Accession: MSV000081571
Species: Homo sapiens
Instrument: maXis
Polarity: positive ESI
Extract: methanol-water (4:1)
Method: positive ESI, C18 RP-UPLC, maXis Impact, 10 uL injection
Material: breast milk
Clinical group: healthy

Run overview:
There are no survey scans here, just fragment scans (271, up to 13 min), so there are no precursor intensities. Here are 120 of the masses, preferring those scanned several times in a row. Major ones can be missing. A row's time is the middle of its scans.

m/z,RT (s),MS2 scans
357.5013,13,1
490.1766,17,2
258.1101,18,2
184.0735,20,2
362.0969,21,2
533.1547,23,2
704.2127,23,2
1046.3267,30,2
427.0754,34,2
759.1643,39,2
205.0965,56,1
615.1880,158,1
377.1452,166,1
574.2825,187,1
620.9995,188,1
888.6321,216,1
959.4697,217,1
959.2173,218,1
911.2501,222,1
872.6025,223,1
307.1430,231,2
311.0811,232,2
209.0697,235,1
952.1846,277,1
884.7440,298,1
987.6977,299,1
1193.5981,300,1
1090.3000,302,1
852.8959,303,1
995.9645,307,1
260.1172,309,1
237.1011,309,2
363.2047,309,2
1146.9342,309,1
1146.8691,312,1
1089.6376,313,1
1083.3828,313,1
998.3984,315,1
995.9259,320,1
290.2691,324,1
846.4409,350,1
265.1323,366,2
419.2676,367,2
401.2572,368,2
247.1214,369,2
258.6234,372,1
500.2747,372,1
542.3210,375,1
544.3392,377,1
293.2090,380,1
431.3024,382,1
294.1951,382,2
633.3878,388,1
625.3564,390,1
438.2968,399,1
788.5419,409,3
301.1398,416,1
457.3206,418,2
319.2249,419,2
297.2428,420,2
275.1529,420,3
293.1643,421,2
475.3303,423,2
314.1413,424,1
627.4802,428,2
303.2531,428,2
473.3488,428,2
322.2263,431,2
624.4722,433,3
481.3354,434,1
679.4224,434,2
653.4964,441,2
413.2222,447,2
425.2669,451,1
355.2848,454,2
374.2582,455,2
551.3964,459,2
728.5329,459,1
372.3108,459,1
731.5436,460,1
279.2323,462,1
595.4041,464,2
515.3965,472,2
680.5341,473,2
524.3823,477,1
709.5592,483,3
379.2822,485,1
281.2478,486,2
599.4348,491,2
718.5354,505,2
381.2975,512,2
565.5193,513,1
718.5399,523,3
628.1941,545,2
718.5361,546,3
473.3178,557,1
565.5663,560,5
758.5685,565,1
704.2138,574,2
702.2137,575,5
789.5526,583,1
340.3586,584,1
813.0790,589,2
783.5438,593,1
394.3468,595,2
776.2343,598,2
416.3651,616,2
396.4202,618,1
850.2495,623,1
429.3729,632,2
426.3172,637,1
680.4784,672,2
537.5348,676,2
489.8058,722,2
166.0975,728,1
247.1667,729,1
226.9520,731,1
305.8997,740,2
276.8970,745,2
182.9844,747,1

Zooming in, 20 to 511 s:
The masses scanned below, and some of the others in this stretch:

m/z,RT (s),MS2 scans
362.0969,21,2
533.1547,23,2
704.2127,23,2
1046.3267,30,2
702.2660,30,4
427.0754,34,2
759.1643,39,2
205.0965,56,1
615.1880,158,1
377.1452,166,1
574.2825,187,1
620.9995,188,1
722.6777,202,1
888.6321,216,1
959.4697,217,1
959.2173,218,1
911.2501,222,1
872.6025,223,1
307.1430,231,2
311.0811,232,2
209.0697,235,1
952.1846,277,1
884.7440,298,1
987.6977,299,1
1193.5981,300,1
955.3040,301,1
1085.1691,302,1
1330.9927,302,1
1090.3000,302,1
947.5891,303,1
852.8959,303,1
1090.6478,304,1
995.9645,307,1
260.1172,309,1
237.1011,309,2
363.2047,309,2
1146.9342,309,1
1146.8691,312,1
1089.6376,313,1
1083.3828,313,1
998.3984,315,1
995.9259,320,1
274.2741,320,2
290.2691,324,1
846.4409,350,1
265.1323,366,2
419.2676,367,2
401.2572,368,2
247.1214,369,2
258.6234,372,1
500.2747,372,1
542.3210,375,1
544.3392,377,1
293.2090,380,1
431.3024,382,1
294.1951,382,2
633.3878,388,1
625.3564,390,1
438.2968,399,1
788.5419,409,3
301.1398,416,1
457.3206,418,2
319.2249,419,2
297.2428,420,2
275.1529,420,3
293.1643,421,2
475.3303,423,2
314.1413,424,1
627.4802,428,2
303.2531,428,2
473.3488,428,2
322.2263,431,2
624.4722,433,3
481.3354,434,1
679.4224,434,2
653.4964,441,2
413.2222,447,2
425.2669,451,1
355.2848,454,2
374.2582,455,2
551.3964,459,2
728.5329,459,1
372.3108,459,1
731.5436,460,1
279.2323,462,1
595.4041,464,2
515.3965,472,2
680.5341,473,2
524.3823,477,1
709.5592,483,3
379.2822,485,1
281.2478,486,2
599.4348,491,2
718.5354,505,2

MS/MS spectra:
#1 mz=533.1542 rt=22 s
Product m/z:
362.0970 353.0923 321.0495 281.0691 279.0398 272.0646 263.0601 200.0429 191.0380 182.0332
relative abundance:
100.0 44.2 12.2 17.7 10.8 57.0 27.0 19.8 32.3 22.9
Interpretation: Ranked ion formulas (unconfirmed): C20H29N4O11S+ 0.15. Neutral losses: C6H12O6 to 353.0923.

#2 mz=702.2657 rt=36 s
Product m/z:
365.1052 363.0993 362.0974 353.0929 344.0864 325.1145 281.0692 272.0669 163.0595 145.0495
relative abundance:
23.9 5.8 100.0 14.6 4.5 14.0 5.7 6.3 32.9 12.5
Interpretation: No annotation.

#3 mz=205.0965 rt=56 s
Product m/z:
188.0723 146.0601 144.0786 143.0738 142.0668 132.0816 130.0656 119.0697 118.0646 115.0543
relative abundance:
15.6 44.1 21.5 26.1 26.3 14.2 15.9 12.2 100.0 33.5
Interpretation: Ion C11H13N2O2+, likely [M+H]+ of C11H12N2O2; structure open. This scan alone may not settle the call. (p = 0.91).
Fragment ions:
  m/z 115.0543 C9H7+
  m/z 118.0646 C8H8N+
  m/z 130.0656 C9H8N+
  m/z 132.0816 C9H10N+
  m/z 143.0738 C10H9N+•
  m/z 146.0601 C9H8NO+

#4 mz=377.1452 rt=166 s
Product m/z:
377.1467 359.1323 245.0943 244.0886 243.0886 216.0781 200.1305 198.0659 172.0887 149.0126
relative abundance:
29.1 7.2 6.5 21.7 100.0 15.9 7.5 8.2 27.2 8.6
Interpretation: [M+H]+ of C17H20N4O6, probably Riboflavin, Cc1cc2nc3c(=O)[nH]c(=O)nc-3n(CC(O)C(O)C(O)CO)c2cc1C. (p = 0.88).
Possible structures for C17H20N4O6 [M+H]+ (probability):
  Riboflavin, Cc1cc2nc3c(=O)[nH]c(=O)nc-3n(CC(O)C(O)C(O)CO)c2cc1C, p=88%
  none of these, p=12%
Fragment ions:
  m/z 172.0887 C12H12O+•
  m/z 198.0659 C11H8N3O+
  m/z 216.0781 C13H12O3+•
  m/z 243.0886 C12H11N4O2+
  m/z 377.1467 C17H21N4O6+ (precursor)

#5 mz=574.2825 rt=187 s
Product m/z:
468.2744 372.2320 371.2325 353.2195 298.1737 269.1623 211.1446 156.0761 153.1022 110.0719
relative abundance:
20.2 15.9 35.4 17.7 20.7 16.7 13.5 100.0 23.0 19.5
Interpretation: By mass alone: 156.0761 C6H10N3O2+, 153.1022 C8H13N2O+.

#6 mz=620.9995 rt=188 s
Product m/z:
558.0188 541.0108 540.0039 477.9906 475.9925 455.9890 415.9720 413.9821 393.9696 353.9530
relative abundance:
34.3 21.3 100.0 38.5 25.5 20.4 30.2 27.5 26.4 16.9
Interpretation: Likely inorganic or metal-containing ion. (p = 0.80)

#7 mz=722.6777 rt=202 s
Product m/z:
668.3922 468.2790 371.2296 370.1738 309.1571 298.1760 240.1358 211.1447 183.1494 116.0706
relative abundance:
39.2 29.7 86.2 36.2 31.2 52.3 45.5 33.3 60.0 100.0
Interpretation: By mass alone: 116.0706 C5H10NO2+.

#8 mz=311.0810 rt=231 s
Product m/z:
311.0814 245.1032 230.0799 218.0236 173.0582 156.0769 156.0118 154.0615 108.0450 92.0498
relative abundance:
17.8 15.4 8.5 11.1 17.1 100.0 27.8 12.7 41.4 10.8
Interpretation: [M+H]+ of C12H14N4O4S, probably Sulfadimethoxine, COc1cc(NS(=O)(=O)c2ccc(N)cc2)nc(OC)n1. (p = 0.79).
Possible structures for C12H14N4O4S [M+H]+ (probability):
  Sulfadimethoxine, COc1cc(NS(=O)(=O)c2ccc(N)cc2)nc(OC)n1, p=79%
  sulphamoprine, COc1cc(OC)nc(NS(=O)(=O)c2ccc(N)cc2)n1, p=9%
  Sulfadoxine, COc1ncnc(NS(=O)(=O)c2ccc(N)cc2)c1OC, p=5%
  none of these, p=7%
Fragment ions:
  m/z 92.0498 C6H6N+
  m/z 108.0450 C6H6NO+
  m/z 154.0615 C6H8N3O2+
  m/z 156.0118 C6H6NO2S+
  m/z 156.0769 C6H10N3O2+
  m/z 173.0582 C9H7N3O+•
  m/z 218.0236 C6H8N3O4S+
  m/z 245.1032 C12H13N4O2+
  m/z 311.0814 C12H15N4O4S+ (precursor)

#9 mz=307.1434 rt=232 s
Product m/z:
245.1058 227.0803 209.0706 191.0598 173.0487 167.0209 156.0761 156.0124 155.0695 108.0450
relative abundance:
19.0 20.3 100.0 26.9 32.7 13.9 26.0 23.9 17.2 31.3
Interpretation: By mass alone: 156.0761 C6H10N3O2+, 108.0450 C6H6NO+.

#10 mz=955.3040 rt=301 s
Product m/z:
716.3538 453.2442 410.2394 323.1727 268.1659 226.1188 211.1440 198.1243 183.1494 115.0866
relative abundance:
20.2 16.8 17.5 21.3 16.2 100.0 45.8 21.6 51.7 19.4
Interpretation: By mass alone: 115.0866 C5H11N2O+.

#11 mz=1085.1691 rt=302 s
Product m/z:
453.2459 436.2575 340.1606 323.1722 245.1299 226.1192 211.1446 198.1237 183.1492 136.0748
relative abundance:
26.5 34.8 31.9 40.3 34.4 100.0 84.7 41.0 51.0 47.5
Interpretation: No confident match or formula.

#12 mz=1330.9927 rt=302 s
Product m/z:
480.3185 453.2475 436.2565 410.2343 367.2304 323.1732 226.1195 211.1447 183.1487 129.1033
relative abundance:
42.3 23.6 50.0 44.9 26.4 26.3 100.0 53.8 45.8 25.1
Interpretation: Unassigned.

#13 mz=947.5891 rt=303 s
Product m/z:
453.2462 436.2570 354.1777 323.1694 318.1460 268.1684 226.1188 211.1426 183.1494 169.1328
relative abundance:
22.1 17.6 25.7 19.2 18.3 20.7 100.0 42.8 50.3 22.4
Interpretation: Unassigned.

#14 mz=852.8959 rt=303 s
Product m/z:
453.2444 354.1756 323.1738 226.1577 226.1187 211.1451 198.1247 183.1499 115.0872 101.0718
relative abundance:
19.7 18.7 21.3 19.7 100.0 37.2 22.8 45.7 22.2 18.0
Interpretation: By mass alone: 115.0872 C5H11N2O+.

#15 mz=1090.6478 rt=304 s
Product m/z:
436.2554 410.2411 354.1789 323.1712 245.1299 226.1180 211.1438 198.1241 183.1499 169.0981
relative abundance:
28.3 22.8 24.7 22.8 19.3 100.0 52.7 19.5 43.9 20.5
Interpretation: Not annotated.

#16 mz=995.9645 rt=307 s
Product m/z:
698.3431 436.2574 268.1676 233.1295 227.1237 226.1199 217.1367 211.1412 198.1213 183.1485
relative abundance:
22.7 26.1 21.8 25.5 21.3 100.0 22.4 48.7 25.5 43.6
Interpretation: Unassigned.

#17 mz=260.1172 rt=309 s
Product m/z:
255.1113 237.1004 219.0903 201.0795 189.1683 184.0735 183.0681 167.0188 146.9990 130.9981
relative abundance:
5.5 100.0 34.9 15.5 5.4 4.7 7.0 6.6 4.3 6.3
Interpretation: Likely metal adduct ion. (p = 0.73)

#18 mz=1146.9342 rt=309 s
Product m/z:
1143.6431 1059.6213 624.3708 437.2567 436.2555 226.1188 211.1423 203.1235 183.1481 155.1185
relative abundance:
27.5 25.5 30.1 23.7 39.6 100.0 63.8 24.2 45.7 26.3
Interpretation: By mass alone: 155.1185 C8H15N2O+.

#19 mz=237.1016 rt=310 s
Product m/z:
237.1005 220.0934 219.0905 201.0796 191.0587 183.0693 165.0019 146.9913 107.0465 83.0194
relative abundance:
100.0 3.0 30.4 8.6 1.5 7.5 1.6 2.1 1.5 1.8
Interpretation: Ranked ion formulas (unconfirmed): C15H13N2O+ 0.43. Neutral losses: H2O to 219.0905, 2 H2O to 201.0796, 3 H2O to 183.0693.

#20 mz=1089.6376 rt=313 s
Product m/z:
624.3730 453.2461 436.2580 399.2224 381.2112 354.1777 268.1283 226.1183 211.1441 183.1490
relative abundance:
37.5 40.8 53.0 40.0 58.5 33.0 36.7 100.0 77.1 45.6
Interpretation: Unknown.

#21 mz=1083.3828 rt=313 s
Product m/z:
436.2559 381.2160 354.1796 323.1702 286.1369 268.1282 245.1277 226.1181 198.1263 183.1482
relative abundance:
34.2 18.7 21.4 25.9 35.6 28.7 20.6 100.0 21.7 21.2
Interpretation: Unknown.

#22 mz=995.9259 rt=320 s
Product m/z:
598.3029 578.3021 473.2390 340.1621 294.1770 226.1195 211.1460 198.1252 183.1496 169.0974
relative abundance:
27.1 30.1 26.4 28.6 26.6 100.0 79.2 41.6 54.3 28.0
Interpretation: Unassigned.

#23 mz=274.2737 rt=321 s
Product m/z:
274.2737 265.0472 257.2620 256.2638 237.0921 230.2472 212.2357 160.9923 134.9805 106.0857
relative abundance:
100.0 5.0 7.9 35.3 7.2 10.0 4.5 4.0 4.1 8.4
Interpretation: Composition C16H36NO2+; not identified further. (p = 0.97).
Possible structures (probability):
  Palmitic acid, CCCCCCCCCCCCCCCC(=O)O as [M+NH4]+, p=23%
  Lauryldiethanolamine, CCCCCCCCCCCCN(CCO)CCO as [M+H]+, p=15%
  none of these, p=62%
Fragment ions:
  m/z 106.0857 C4H12NO2+
  m/z 230.2472 C14H32NO+
  m/z 256.2638 C16H34NO+
  m/z 274.2737 C16H36NO2+ (precursor)

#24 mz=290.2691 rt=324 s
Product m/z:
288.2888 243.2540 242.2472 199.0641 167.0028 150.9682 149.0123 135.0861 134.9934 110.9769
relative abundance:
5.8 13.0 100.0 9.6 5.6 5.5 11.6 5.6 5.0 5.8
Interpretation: Best ion formula, uncertain: C16H36NO3+. (p = 0.85).
Fragment ions:
  m/z 242.2472 C15H32NO+

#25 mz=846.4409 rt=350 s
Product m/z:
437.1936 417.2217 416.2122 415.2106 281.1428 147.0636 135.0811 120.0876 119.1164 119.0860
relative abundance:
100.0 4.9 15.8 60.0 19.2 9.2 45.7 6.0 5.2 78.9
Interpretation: Best ion formula, uncertain: C48H64NO12+. Another ion of the same compound would help confirm this. (p = 0.76).
Fragment ions:
  m/z 119.0860 C9H11+
  m/z 135.0811 C9H11O+
  m/z 415.2106 C24H31O6+
  m/z 417.2217 C31H29O+
  m/z 437.1936 C26H29O6+

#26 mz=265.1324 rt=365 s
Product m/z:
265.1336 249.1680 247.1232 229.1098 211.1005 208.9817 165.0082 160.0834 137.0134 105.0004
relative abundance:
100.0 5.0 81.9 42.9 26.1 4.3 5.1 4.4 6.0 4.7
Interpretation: Best ion formula, uncertain: C17H17N2O+. This scan alone may not settle the call. (p = 0.76).
Fragment ions:
  m/z 247.1232 C17H15N2+
  m/z 265.1336 C17H17N2O+ (precursor)

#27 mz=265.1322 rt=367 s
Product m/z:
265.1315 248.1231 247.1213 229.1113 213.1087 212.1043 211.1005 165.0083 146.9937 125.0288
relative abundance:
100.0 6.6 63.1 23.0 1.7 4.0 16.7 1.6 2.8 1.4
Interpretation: Neutral losses: H2O to 247.1213, 2 H2O to 229.1113, 3 H2O to 211.1005.

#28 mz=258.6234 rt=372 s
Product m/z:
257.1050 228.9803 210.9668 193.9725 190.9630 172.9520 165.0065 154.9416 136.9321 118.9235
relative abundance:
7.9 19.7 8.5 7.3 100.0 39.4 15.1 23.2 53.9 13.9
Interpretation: Likely inorganic or metal-containing ion. (p = 0.80)

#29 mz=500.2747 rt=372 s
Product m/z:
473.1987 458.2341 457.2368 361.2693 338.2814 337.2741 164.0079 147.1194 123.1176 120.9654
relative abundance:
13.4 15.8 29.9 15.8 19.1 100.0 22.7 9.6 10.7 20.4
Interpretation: Likely the lipid LPE 18:2 (C23H44NO7P, [M+Na]+). (p = 0.76).
Fragment ions:
  m/z 123.1176 C9H15+
  m/z 164.0079 C2H8NNaO4P+
  m/z 337.2741 C21H37O3+
  m/z 361.2693 C21H38NaO3+

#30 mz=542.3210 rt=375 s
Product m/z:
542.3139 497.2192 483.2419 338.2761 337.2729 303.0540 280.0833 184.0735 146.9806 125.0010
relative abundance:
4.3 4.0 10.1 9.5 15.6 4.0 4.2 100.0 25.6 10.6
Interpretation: Best ion formula, uncertain: C26H50NNaO7P+. (p = 0.87)

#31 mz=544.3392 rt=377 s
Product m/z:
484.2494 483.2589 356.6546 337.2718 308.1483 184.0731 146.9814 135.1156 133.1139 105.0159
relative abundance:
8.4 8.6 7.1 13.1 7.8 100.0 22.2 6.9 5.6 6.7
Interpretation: Ion C28H51NO7P+, likely [M+H]+ of C28H50NO7P; structure open. (p = 0.77).
Fragment ions:
  m/z 184.0731 C5H15NO4P+

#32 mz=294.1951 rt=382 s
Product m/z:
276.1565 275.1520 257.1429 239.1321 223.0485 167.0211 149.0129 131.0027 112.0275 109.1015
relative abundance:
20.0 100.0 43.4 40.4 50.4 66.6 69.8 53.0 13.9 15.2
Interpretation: By mass alone: 109.1015 C8H13+.

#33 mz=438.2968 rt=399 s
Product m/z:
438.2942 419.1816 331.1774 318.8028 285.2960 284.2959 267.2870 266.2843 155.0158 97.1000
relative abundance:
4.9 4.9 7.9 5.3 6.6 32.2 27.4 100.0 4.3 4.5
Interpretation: A weak lead: LPE O-16:1, C21H44NO6P, [M+H]+. This scan alone may not settle the call. (p = 0.55).
Fragment ions:
  m/z 266.2843 C18H36N+
  m/z 284.2959 C18H38NO+
  m/z 438.2942 C21H45NO6P+ (precursor)

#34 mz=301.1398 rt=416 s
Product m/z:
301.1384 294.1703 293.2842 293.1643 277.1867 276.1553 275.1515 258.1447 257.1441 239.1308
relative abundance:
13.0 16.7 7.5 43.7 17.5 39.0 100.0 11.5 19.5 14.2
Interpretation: Best ion formula, uncertain: C16H22NaO4+. Another ion of the same compound would help confirm this. Much of the strong signal is not assigned to this ion.

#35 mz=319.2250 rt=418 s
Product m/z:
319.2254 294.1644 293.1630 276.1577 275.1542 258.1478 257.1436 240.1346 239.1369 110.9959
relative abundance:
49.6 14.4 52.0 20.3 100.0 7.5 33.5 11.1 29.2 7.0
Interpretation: Composition C18H32NaO3+; not identified further. Another ion of the same compound would help confirm this. Much of the strong signal is not assigned to this ion.

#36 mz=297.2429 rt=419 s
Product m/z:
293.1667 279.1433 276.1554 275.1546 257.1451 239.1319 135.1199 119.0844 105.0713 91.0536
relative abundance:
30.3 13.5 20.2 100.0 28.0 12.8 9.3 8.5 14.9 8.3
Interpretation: Composition C18H33O3+; not identified further. This scan alone may not settle the call. Much of the strong signal is not assigned to this ion.

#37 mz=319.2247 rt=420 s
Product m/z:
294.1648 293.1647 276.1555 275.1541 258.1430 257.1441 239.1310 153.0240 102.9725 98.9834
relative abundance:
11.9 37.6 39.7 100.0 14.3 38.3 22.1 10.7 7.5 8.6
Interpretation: Composition C18H32NaO3+; not identified further. Another ion of the same compound would help confirm this. Much of the strong signal is not assigned to this ion.

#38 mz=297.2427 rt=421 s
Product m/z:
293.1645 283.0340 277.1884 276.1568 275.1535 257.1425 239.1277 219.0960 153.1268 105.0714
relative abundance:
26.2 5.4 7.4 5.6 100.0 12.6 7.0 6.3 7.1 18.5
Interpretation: Composition C18H33O3+; not identified further. This scan alone may not settle the call. Much of the strong signal is not assigned to this ion.

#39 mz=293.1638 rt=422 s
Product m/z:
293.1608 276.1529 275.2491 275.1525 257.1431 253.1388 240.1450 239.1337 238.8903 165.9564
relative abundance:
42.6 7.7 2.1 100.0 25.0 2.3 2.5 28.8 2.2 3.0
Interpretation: Ranked ion formulas (unconfirmed): C11H25N4O3S+ 0.46. Neutral losses: H2O to 275.1525, 2 H2O to 257.1431.

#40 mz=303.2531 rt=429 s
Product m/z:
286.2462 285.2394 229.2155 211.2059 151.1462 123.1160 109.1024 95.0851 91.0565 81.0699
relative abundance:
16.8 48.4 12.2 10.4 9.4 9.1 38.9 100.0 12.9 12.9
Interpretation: A weak lead: MG 14:0, C17H34O4, [M+H]+. This scan alone may not settle the call. (p = 0.67).
Fragment ions:
  m/z 81.0699 C6H9+
  m/z 95.0851 C7H11+
  m/z 123.1160 C9H15+
  m/z 211.2059 C14H27O+
  m/z 229.2155 C14H29O2+

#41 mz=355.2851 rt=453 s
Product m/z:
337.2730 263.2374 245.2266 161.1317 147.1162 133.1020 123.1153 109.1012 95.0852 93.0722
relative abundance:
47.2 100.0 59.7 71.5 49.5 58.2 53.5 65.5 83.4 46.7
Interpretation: Ion C21H39O4+, likely [M+H]+ of C21H38O4; structure open. (p = 0.91).
Fragment ions:
  m/z 95.0852 C7H11+
  m/z 109.1012 C8H13+
  m/z 133.1020 C10H13+
  m/z 147.1162 C11H15+
  m/z 161.1317 C12H17+
  m/z 245.2266 C18H29+
  m/z 263.2374 C18H31O+
  m/z 337.2730 C21H37O3+

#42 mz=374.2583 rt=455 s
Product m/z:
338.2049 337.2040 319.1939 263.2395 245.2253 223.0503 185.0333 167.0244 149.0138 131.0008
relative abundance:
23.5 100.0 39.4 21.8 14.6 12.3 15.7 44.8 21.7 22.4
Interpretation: No annotation.

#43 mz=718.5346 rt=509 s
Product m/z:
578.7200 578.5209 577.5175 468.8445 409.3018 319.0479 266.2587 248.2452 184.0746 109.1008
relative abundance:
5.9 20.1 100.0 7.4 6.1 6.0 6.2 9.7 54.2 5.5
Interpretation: Composition C39H77NO8P+; not identified further. This scan alone may not settle the call. (p = 0.97).
Fragment ions:
  m/z 109.1008 C8H13+
  m/z 577.5175 C37H69O4+

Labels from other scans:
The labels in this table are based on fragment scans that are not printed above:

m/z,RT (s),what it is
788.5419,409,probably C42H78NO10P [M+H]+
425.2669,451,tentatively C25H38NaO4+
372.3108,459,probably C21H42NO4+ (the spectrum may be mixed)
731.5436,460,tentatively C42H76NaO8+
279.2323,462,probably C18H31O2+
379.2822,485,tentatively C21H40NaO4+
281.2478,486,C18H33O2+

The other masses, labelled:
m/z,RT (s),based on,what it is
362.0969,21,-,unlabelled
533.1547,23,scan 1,unlabelled
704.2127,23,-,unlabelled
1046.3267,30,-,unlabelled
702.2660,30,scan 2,unlabelled
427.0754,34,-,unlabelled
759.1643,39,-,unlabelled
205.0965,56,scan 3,probably C11H12N2O2 [M+H]+
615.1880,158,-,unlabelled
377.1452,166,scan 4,"likely Riboflavin, C17H20N4O6 [M+H]+"
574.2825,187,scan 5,unlabelled
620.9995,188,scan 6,probably an inorganic or metal-containing ion
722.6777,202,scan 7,unlabelled
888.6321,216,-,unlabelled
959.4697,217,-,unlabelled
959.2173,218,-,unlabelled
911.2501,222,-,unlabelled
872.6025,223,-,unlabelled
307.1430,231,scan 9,unlabelled
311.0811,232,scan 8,"likely Sulfadimethoxine, C12H14N4O4S [M+H]+, often an added standard"
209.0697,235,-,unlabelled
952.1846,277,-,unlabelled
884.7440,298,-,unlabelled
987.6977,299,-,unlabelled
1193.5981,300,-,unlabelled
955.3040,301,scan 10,unlabelled
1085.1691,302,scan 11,unlabelled
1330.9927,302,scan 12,unlabelled
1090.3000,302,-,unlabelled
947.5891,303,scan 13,unlabelled
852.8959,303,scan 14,unlabelled
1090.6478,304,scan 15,unlabelled
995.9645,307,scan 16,unlabelled
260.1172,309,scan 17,probably a metal adduct ion
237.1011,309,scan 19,unlabelled
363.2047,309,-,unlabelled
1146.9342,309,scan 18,unlabelled
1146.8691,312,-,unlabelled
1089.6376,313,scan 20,unlabelled
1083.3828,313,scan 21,unlabelled
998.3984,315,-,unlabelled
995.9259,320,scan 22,unlabelled
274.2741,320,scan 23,C16H36NO2+
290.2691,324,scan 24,tentatively C16H36NO3+
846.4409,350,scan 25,tentatively C48H64NO12+
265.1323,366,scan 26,tentatively C17H17N2O+
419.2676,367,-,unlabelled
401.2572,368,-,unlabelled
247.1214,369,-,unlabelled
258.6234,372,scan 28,probably an inorganic or metal-containing ion
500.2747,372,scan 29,"likely LPE 18:2, C23H44NO7P [M+Na]+"
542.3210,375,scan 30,tentatively C26H50NNaO7P+
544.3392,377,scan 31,probably C28H50NO7P [M+H]+
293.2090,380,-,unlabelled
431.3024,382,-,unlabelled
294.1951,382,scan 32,unlabelled
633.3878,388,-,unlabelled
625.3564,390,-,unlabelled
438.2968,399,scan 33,"tentatively LPE O-16:1, C21H44NO6P [M+H]+"
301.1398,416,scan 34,tentatively C16H22NaO4+ (the spectrum may be mixed)
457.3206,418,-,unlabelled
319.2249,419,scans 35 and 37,probably C18H32NaO3+ (the spectrum may be mixed)
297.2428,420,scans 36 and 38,probably C18H33O3+ (the spectrum may be mixed)
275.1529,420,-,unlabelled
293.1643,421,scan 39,unlabelled
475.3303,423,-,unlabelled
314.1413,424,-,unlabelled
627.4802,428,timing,probably [2M+Na]+ of the molecule that gives 303.2531 (tentatively MG 14:0)
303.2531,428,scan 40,"tentatively MG 14:0, C17H34O4 [M+H]+"
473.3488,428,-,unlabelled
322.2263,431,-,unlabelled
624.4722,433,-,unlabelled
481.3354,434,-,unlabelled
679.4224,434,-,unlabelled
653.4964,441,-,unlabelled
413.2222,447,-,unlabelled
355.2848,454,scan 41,probably C21H38O4 [M+H]+
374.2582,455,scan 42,unlabelled
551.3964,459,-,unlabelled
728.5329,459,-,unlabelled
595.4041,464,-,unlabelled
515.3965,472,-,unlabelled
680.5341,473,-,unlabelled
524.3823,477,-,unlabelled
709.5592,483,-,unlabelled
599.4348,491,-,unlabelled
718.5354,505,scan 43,probably C39H77NO8P+

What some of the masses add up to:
- At 428 s, 2 masses probably come from one molecule, tentatively MG 14:0 (C17H34O4): 303.2531 [M+H]+ and 627.4802 [2M+Na]+.